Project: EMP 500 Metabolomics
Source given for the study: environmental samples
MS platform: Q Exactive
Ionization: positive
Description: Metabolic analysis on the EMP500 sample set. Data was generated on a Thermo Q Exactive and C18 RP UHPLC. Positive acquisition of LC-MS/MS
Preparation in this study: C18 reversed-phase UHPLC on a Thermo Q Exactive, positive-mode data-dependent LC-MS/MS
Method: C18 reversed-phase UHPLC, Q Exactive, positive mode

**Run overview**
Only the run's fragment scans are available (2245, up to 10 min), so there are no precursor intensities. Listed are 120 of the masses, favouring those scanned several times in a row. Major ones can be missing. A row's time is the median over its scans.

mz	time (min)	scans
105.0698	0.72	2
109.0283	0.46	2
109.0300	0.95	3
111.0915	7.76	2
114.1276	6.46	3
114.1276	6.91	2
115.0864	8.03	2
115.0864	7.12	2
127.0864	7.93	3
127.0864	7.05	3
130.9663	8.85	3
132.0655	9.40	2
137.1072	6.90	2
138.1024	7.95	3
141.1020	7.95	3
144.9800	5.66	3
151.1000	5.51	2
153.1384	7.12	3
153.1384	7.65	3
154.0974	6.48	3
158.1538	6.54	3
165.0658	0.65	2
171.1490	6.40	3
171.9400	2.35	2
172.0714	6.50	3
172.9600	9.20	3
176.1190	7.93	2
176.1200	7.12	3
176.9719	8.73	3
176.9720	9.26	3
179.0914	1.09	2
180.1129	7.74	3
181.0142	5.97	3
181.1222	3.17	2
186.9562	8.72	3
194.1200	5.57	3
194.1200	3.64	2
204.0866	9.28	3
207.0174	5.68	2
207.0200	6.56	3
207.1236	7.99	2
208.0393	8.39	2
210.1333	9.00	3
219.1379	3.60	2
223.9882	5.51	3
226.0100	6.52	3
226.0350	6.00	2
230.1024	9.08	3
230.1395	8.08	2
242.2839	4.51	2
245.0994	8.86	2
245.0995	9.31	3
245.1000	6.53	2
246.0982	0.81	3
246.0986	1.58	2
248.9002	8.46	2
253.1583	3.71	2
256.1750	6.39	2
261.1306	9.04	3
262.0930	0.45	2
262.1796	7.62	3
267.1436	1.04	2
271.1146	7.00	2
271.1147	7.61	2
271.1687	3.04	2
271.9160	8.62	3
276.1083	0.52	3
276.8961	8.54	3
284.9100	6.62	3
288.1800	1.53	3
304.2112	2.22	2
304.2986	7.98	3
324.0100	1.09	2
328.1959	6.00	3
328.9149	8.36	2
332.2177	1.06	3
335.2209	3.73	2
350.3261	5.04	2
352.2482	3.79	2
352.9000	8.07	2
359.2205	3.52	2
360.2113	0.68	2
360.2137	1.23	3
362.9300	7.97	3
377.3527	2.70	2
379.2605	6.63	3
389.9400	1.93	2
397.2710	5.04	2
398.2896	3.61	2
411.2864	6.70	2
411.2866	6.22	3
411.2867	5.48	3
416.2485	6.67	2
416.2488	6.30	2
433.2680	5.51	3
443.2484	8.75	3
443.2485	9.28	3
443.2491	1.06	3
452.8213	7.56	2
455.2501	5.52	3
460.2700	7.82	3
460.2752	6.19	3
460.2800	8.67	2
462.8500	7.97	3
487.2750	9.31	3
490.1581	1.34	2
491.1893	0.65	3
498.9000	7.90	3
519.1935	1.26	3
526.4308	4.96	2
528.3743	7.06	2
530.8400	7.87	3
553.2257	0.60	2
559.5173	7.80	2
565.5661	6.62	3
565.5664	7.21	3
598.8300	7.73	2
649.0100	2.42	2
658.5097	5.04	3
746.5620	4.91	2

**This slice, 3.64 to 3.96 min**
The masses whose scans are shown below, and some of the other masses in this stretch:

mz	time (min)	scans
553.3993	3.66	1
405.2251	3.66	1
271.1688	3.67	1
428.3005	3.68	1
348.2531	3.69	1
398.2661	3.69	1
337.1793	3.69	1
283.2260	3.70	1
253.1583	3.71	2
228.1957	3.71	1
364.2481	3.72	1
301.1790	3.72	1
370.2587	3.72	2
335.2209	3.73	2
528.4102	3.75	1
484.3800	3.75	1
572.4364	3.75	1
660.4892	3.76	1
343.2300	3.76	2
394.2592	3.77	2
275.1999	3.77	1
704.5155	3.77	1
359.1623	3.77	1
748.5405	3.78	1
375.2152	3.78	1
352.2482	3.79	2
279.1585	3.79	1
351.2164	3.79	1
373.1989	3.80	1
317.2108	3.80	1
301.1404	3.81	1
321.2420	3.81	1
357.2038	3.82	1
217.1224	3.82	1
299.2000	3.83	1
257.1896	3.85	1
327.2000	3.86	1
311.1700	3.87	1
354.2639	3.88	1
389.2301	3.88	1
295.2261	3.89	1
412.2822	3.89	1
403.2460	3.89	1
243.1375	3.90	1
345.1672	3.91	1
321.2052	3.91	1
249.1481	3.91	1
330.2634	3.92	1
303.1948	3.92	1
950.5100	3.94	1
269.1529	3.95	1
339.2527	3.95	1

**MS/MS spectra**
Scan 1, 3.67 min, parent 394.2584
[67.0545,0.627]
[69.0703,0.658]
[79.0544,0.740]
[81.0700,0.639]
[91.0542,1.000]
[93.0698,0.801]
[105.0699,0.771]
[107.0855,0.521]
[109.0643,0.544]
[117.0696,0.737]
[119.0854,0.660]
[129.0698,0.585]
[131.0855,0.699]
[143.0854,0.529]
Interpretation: Fragments: 131.0855 C10H11+, 117.0696 C9H9+, 105.0699 C8H9+, 93.0698 C7H9+, 91.0542 C7H7+, 79.0544 C6H7+. Likely formula C22H32O5 ([M+NH4]+, ion C22H36NO5+).

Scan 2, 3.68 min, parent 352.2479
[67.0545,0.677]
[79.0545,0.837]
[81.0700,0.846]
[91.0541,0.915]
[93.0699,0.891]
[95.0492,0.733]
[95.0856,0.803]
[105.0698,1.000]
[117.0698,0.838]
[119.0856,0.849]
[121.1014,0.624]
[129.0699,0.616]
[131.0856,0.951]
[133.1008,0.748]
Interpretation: Peaks explained: 131.0856 C10H11+, 105.0698 C8H9+, 91.0541 C7H7+. Likely formula C20H30O4 ([M+NH4]+, ion C20H34NO4+). Likely class: Fatty Acyls.

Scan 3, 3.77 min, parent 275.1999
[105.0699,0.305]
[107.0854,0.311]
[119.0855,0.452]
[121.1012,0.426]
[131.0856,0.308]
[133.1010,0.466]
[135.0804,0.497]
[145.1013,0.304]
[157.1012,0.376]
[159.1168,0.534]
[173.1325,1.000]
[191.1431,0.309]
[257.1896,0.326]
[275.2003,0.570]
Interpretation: Assigned ions: 173.1325 C13H17+, 159.1168 C12H15+, 135.0804 C9H11O+. Composition C18H27O2+; not identified further. Likely class: Prenol lipids.

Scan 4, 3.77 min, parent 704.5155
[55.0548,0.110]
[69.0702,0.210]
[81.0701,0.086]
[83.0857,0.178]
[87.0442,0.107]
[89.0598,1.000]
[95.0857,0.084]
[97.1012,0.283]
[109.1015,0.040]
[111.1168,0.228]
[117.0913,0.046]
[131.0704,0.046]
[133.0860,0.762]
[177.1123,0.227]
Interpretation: Fragment formulas: 133.0860 C6H13O3+, 111.1168 C8H15+, 97.1012 C7H13+, 89.0598 C4H9O2+. Likely formula C34H70O13 ([M+NH4]+, ion C34H74NO13+).
Possible structures for C34H70O13 [M+NH4]+ (probability):
8% CCCCCCCCCCC(O)COCCOCCOCCOCCOCCOCCOCCOCCOCCOCCOCCO
6% OCCCCCCCCCCCCOCCOCCOCCOCCOCCOCCOCCOCCOCCOCCOCCO (in silico)
86% other

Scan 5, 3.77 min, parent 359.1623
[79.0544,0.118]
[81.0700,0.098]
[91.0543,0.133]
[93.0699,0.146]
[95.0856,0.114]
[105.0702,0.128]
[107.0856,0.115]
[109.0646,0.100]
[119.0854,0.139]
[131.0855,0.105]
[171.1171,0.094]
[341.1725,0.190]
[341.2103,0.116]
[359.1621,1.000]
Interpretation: Fragments with one fitting formula: 119.0854 C9H11+, 105.0702 C8H9+, 93.0699 C7H9+, 91.0543 C7H7+, 79.0544 C6H7+. Possible markers: 91.0543 (benzyl or tropylium). No formula scored well. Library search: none.

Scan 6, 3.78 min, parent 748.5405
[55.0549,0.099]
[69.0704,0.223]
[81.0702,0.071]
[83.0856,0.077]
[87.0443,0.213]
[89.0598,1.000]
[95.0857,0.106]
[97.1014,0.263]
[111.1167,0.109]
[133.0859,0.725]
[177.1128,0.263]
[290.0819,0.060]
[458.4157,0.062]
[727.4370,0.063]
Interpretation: Fragment formulas: 177.1128 C8H17O4+, 133.0859 C6H13O3+, 97.1014 C7H13+, 89.0598 C4H9O2+, 87.0443 C4H7O2+, 69.0704 C5H9+. Likely formula C36H74O14 ([M+NH4]+, ion C36H78NO14+). Likely class: Organooxygen compounds.

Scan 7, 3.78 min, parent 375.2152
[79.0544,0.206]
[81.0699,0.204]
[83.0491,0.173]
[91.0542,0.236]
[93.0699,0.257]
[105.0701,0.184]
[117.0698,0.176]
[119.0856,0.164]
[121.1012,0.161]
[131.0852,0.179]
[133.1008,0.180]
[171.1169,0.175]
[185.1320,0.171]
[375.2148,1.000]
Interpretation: Assigned ions: 93.0699 C7H9+, 91.0542 C7H7+, 79.0544 C6H7+. Composition C22H31O5+; not identified further.

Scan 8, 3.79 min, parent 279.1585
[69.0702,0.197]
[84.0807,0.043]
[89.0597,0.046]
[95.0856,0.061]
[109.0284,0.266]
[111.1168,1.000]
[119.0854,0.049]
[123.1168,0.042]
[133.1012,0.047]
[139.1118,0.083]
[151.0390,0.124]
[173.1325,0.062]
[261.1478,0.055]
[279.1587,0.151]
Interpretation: Likely formula C16H22O4 ([M+H]+, ion C16H23O4+).

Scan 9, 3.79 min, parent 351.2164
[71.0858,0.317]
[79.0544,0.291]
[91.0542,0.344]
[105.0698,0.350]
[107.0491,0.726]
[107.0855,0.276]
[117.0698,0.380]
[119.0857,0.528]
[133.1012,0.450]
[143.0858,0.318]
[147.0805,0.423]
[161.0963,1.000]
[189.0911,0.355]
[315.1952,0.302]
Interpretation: Composition C20H31O5+; not identified further.

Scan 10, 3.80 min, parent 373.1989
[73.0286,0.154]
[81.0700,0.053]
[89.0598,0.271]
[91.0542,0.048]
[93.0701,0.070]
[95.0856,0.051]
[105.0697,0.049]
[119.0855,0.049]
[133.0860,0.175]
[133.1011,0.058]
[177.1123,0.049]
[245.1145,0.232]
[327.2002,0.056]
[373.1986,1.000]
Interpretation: Fragments: 245.1145 C13H18NaO3+, 133.1011 C10H13+, 93.0701 C7H9+, 73.0286 C3H5O2+. Best ion formula, uncertain: C20H30NaO5+.

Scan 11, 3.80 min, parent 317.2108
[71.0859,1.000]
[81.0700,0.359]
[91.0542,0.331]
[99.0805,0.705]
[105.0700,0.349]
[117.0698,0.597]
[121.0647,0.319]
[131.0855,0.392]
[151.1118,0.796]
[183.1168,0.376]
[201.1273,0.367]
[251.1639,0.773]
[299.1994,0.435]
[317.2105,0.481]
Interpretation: Assigned product ions: 299.1994 C20H27O2+, 251.1639 C15H23O3+, 151.1118 C10H15O+, 117.0698 C9H9+, 99.0805 C6H11O+, 71.0859 C5H11+. Composition C20H29O3+; not identified further.

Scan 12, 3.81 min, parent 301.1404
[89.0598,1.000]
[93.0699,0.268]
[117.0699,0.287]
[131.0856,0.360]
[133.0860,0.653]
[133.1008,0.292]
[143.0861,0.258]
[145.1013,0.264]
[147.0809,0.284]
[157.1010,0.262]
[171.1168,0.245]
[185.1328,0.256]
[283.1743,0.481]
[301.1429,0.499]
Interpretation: Appears at about the same time as scan 8, and together they fit one molecule, C16H22O4, as [M+H]+ there and [M+Na]+ here. That would make the ion C16H22NaO4+.

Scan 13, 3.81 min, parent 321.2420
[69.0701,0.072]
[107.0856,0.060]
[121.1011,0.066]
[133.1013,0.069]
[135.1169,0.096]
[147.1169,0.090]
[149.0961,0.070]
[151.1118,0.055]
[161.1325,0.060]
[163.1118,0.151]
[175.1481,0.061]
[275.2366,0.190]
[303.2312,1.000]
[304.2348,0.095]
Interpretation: Losses from the precursor: H2O to 303.2312, CH2O2 to 275.2366. Assigned ions: 303.2312 C20H31O2+, 275.2366 C19H31O+, 163.1118 C11H15O+, 147.1169 C11H15+, 135.1169 C10H15+, 69.0701 C5H9+. [M+H]+ of C20H32O3; a weak lead is 12,15-Epoxy-13,14-dimethyloctadeca-12,14,16-trienoic acid, CC=Cc1oc(CCCCCCCCCCC(=O)O)c(C)c1C or something close to it.

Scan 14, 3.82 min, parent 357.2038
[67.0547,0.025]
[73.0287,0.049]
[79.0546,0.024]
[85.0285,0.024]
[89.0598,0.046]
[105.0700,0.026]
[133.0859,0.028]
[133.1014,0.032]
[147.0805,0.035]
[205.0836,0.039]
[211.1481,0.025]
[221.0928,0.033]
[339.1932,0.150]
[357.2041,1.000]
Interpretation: Comes out with scan 2, and the two masses fit one molecule, C20H30O4, as [M+NH4]+ there and [M+Na]+ here. So this ion is probably C20H30NaO4+.

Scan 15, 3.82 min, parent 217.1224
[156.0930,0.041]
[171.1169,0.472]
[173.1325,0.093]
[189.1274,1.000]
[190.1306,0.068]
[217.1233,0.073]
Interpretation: Assigned ions: 189.1274 C13H17O+, 171.1169 C13H15+. Composition C14H17O2+; not identified further.

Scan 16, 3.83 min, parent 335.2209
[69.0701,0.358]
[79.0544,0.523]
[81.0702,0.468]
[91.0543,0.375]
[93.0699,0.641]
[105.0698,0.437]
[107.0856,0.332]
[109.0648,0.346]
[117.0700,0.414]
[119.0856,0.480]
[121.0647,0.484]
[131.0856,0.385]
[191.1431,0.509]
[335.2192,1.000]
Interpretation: Comes out with scan 2, and the two masses fit one molecule, C20H30O4, as [M+NH4]+ there and [M+H]+ here. Assigned ions: 121.0647 C8H9O+, 119.0856 C9H11+, 105.0698 C8H9+, 93.0699 C7H9+, 81.0702 C6H9+, 79.0544 C6H7+. [M+H]+ of C20H30O4. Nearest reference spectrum 7-hydroxy-1,4a-dimethyl-9-oxo-7-propan-2-yl-2,3,4,4b,5,6,10,10a-octahydrophenanthrene-1-carboxylic acid, CC(C)C1(O)C=C2C(=O)CC3C(C)(C(=O)O)CCCC3(C)C2CC1; the fit is partial, so an isomer is as likely. Belongs to Lipids and lipid-like molecules > Prenol lipids.

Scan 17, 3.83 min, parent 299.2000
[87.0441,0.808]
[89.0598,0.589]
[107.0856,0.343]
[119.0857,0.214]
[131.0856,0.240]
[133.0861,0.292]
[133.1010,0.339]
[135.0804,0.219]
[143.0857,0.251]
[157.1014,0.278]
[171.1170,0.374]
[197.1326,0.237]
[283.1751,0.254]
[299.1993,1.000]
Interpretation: Assigned ions: 171.1170 C13H15+, 133.1010 C10H13+, 107.0856 C8H11+, 87.0441 C4H7O2+. Composition C20H27O2+; not identified further.

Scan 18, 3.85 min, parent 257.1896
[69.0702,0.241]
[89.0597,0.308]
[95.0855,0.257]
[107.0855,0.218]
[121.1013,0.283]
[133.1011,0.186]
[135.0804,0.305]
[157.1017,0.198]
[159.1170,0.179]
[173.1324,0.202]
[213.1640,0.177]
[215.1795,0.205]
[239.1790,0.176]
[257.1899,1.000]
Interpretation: Losses from the precursor: H2O to 239.1790, C2H2O to 215.1795. Fragments with one fitting formula: 173.1324 C13H17+, 121.1013 C9H13+, 107.0855 C8H11+, 95.0855 C7H11+, 69.0702 C5H9+. No formula scored well. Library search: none.

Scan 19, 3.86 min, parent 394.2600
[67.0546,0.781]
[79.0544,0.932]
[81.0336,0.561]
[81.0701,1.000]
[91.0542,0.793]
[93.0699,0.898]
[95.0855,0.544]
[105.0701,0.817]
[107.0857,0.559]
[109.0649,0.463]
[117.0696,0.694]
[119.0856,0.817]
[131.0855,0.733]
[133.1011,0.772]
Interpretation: Assigned product ions: 81.0701 C6H9+, 79.0544 C6H7+. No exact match. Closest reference: 7-hydroxy-1,4a-dimethyl-9-oxo-7-propan-2-yl-2,3,4,4b,5,6,10,10a-octahydrophenanthrene-1-carboxylic acid, CC(C)C1(O)C=C2C(=O)CC3C(C)(C(=O)O)CCCC3(C)C2CC1 ([M+NH4]+ 352.2482), shifted by +42.0106 (+C2H2O). Formula C22H32O5, [M+NH4]+. The formula is firmer than the structure.

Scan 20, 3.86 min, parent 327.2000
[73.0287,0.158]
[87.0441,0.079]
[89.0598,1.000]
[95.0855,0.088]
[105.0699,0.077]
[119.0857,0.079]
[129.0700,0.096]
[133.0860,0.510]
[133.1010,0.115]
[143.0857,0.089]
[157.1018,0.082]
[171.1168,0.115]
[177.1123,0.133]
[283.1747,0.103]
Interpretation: Assigned ions: 133.0860 C6H13O3+, 89.0598 C4H9O2+, 73.0287 C3H5O2+. [M+H]+ of C14H30O8; best candidate, uncertain: heptaethylene glycol, OCCOCCOCCOCCOCCOCCOCCO.
Possible structures for C14H30O8 [M+H]+ (probability):
58% heptaethylene glycol, OCCOCCOCCOCCOCCOCCOCCO
42% other

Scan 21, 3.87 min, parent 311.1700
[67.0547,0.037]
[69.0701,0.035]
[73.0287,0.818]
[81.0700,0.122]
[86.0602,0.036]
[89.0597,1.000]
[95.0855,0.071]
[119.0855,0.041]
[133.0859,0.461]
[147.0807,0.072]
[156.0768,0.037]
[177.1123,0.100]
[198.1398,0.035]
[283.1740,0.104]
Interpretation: Assigned product ions: 89.0597 C4H9O2+, 73.0287 C3H5O2+. Likely formula C13H26O8 ([M+H]+, ion C13H27O8+). Likely class: Carboxylic acids and derivatives.
Possible structures for C13H26O8 [M+H]+ (probability):
56% O=COCCOCCOCCOCCOCCOCCO
3% O=C(O)CCOCCOCCOCCOCCOCCO
41% other

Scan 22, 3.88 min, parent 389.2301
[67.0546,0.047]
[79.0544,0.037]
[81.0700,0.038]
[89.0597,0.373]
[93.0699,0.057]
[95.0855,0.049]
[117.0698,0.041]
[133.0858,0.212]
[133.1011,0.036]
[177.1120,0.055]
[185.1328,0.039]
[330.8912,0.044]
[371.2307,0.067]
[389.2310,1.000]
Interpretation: Likely formula C21H34O5 ([M+Na]+, ion C21H34NaO5+). This scan alone may not settle the call.

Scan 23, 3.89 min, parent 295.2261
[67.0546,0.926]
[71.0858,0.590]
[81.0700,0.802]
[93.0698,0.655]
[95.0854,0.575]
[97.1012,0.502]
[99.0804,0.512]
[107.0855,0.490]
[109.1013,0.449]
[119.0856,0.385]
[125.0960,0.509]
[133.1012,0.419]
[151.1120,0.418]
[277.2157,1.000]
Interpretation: Assigned product ions: 277.2157 C18H29O2+, 95.0854 C7H11+, 93.0698 C7H9+, 81.0700 C6H9+, 71.0858 C5H11+, 67.0546 C5H7+. Composition C18H31O3+; not identified further. Likely class: Fatty Acyls.

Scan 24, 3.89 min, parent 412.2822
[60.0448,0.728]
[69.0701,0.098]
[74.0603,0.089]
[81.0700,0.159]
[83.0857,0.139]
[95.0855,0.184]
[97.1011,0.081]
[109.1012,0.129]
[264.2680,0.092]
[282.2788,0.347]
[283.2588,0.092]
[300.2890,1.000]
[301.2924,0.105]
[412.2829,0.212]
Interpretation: Best ion formula, uncertain: C24H39NNaO3+. This ion alone may not settle the call.

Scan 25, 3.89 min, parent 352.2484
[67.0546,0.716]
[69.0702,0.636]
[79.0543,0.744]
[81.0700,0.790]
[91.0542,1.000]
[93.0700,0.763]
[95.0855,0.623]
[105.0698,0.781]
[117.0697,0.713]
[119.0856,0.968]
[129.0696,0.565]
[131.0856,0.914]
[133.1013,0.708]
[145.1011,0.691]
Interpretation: Elutes with scan 16, and together they fit one molecule, C20H30O4, as [M+H]+ there and [M+NH4]+ here. That would make the ion C20H34NO4+.

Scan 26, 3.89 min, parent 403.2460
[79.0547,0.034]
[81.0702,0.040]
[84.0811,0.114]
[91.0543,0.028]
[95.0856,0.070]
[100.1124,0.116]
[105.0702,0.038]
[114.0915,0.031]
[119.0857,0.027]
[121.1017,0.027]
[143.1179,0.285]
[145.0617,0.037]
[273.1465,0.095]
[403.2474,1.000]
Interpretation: Fragments with one fitting formula: 105.0702 C8H9+, 100.1124 C6H14N+, 95.0856 C7H11+, 84.0811 C5H10N+, 81.0702 C6H9+. Possible markers: 84.0811 (lysine or pipecolate immonium). No formula scored well. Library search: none.

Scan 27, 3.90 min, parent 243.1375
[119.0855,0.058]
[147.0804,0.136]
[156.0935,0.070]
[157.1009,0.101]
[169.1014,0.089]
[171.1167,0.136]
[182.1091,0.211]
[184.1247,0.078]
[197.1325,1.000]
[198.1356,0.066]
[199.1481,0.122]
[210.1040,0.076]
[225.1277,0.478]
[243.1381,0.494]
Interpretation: Peaks explained: 225.1277 C16H17O+, 199.1481 C15H19+, 197.1325 C15H17+, 171.1167 C13H15+, 157.1009 C12H13+, 147.0804 C10H11O+. Composition C16H19O2+; not identified further.

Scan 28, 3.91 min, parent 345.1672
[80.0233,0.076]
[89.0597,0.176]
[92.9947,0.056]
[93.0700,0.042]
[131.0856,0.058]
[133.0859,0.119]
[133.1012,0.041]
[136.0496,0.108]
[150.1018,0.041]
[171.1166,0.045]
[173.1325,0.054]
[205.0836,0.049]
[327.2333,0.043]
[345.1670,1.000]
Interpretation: Likely formula C18H26O5 ([M+Na]+, ion C18H26NaO5+). This ion alone may not settle the call.

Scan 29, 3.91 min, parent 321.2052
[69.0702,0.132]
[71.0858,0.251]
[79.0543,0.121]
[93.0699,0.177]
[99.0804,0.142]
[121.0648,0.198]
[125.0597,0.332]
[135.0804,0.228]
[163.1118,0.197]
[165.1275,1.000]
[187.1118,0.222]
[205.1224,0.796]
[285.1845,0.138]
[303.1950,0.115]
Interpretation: Losses from the precursor: H2O to 303.1950, 2 H2O to 285.1845. Assigned ions: 205.1224 C13H17O2+, 165.1275 C11H17O+. A weak lead: FA 19:5;O2, C19H28O4, [M+H]+.

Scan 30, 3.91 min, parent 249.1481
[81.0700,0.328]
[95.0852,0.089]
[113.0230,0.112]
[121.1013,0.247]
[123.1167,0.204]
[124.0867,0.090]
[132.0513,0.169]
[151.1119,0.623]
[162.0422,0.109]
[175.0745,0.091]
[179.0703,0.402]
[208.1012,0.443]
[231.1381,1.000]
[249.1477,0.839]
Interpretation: Assigned ions: 231.1381 C15H19O2+, 179.0703 C10H11O3+, 151.1119 C10H15O+, 123.1167 C9H15+, 121.1013 C9H13+, 81.0700 C6H9+. Composition C15H21O3+; not identified further.

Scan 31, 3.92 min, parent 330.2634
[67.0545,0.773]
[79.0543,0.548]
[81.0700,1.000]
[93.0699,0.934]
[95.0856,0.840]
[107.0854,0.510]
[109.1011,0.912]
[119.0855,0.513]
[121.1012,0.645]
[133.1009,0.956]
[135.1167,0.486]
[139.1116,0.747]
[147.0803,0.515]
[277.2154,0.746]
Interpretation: Assigned ions: 133.1009 C10H13+, 109.1011 C8H13+, 95.0856 C7H11+, 93.0699 C7H9+, 81.0700 C6H9+, 67.0545 C5H7+. Composition C18H36NO4+; not identified further.

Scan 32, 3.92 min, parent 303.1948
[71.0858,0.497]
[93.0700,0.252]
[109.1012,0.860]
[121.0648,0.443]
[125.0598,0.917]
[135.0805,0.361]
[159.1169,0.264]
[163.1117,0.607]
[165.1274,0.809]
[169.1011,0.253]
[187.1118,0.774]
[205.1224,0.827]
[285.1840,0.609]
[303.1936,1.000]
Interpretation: Elutes with scan 29, and together they fit one molecule, C19H28O4, as [M+H]+ there and [M+H-H2O]+ here. That would make the ion C19H27O3+.

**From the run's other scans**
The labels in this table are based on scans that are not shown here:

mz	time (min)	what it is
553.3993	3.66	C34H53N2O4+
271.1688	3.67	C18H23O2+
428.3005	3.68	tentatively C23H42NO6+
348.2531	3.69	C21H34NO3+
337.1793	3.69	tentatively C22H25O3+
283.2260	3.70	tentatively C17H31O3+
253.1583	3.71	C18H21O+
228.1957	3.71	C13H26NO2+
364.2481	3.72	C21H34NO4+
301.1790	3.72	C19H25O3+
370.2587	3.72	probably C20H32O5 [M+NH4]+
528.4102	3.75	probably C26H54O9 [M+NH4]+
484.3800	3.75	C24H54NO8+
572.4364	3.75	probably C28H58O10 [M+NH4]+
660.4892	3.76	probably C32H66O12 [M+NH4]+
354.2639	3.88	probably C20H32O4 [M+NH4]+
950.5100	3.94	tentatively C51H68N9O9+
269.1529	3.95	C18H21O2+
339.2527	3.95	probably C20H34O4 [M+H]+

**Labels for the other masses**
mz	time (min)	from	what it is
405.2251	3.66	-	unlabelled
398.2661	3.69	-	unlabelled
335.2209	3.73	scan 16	tentatively 7-hydroxy-1,4a-dimethyl-9-oxo-7-propan-2-yl-2,3,4,4b,5,6,10,10a-octahydrophenanthrene-1-carboxylic acid or an isomer, C20H30O4 [M+H]+
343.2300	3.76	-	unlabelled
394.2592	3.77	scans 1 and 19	probably C22H32O5 [M+NH4]+
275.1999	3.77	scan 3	C18H27O2+
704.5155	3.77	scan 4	probably C34H70O13 [M+NH4]+
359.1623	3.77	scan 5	unlabelled
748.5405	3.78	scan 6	probably C36H74O14 [M+NH4]+
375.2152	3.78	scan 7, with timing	C22H31O5+, though it may just be [M+Na]+ of the molecule that gives 370.2587 (C20H32O5)
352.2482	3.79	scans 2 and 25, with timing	probably [M+NH4]+ of the molecule that gives 335.2209 (C20H30O4)
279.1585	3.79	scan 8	probably C16H22O4 [M+H]+
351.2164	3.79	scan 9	C20H31O5+
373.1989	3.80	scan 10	tentatively C20H30NaO5+
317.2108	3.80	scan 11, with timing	probably [M+H-H2O]+ of the molecule that gives 335.2209 (C20H30O4)
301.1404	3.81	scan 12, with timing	probably [M+Na]+ of the molecule that gives 279.1585 (C16H22O4)
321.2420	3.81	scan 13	tentatively 12,15-Epoxy-13,14-dimethyloctadeca-12,14,16-trienoic acid or an isomer, C20H32O3 [M+H]+
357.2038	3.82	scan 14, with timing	probably [M+Na]+ of the molecule that gives 335.2209 (C20H30O4)
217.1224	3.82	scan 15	C14H17O2+
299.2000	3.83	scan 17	C20H27O2+
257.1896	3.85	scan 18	unlabelled
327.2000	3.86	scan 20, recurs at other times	tentatively heptaethylene glycol, C14H30O8 [M+H]+, usually a lab contaminant (perhaps background, or a peak's tail)
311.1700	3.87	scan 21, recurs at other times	probably C13H26O8 [M+H]+ (perhaps background, or a peak's tail)
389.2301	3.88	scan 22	probably C21H34O5 [M+Na]+
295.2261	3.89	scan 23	C18H31O3+
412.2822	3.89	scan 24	tentatively C24H39NNaO3+
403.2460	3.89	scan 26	unlabelled
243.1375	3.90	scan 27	C16H19O2+
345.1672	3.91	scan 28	probably C18H26O5 [M+Na]+
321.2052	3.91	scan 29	tentatively FA 19:5;O2, C19H28O4 [M+H]+
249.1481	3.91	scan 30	C15H21O3+
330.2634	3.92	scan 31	C18H36NO4+
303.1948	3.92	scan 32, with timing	probably [M+H-H2O]+ of the molecule that gives 321.2052 (tentatively FA 19:5;O2)

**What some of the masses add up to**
- At 3.73 min, 4 masses probably come from one molecule, tentatively 7-hydroxy-1,4a-dimethyl-9-oxo-7-propan-2-yl-2,3,4,4b,5,6,10,10a-octahydrophenanthrene-1-carboxylic acid or an isomer (C20H30O4): 335.2209 [M+H]+, 357.2038 [M+Na]+, 352.2482 [M+NH4]+ and 317.2108 [M+H-H2O]+.
- At 3.79 min, 2 masses probably come from one molecule, C16H22O4: 279.1585 [M+H]+ and 301.1404 [M+Na]+.
- At 3.91 min, 2 masses probably come from one molecule, tentatively FA 19:5;O2 (C19H28O4): 321.2052 [M+H]+ and 303.1948 [M+H-H2O]+.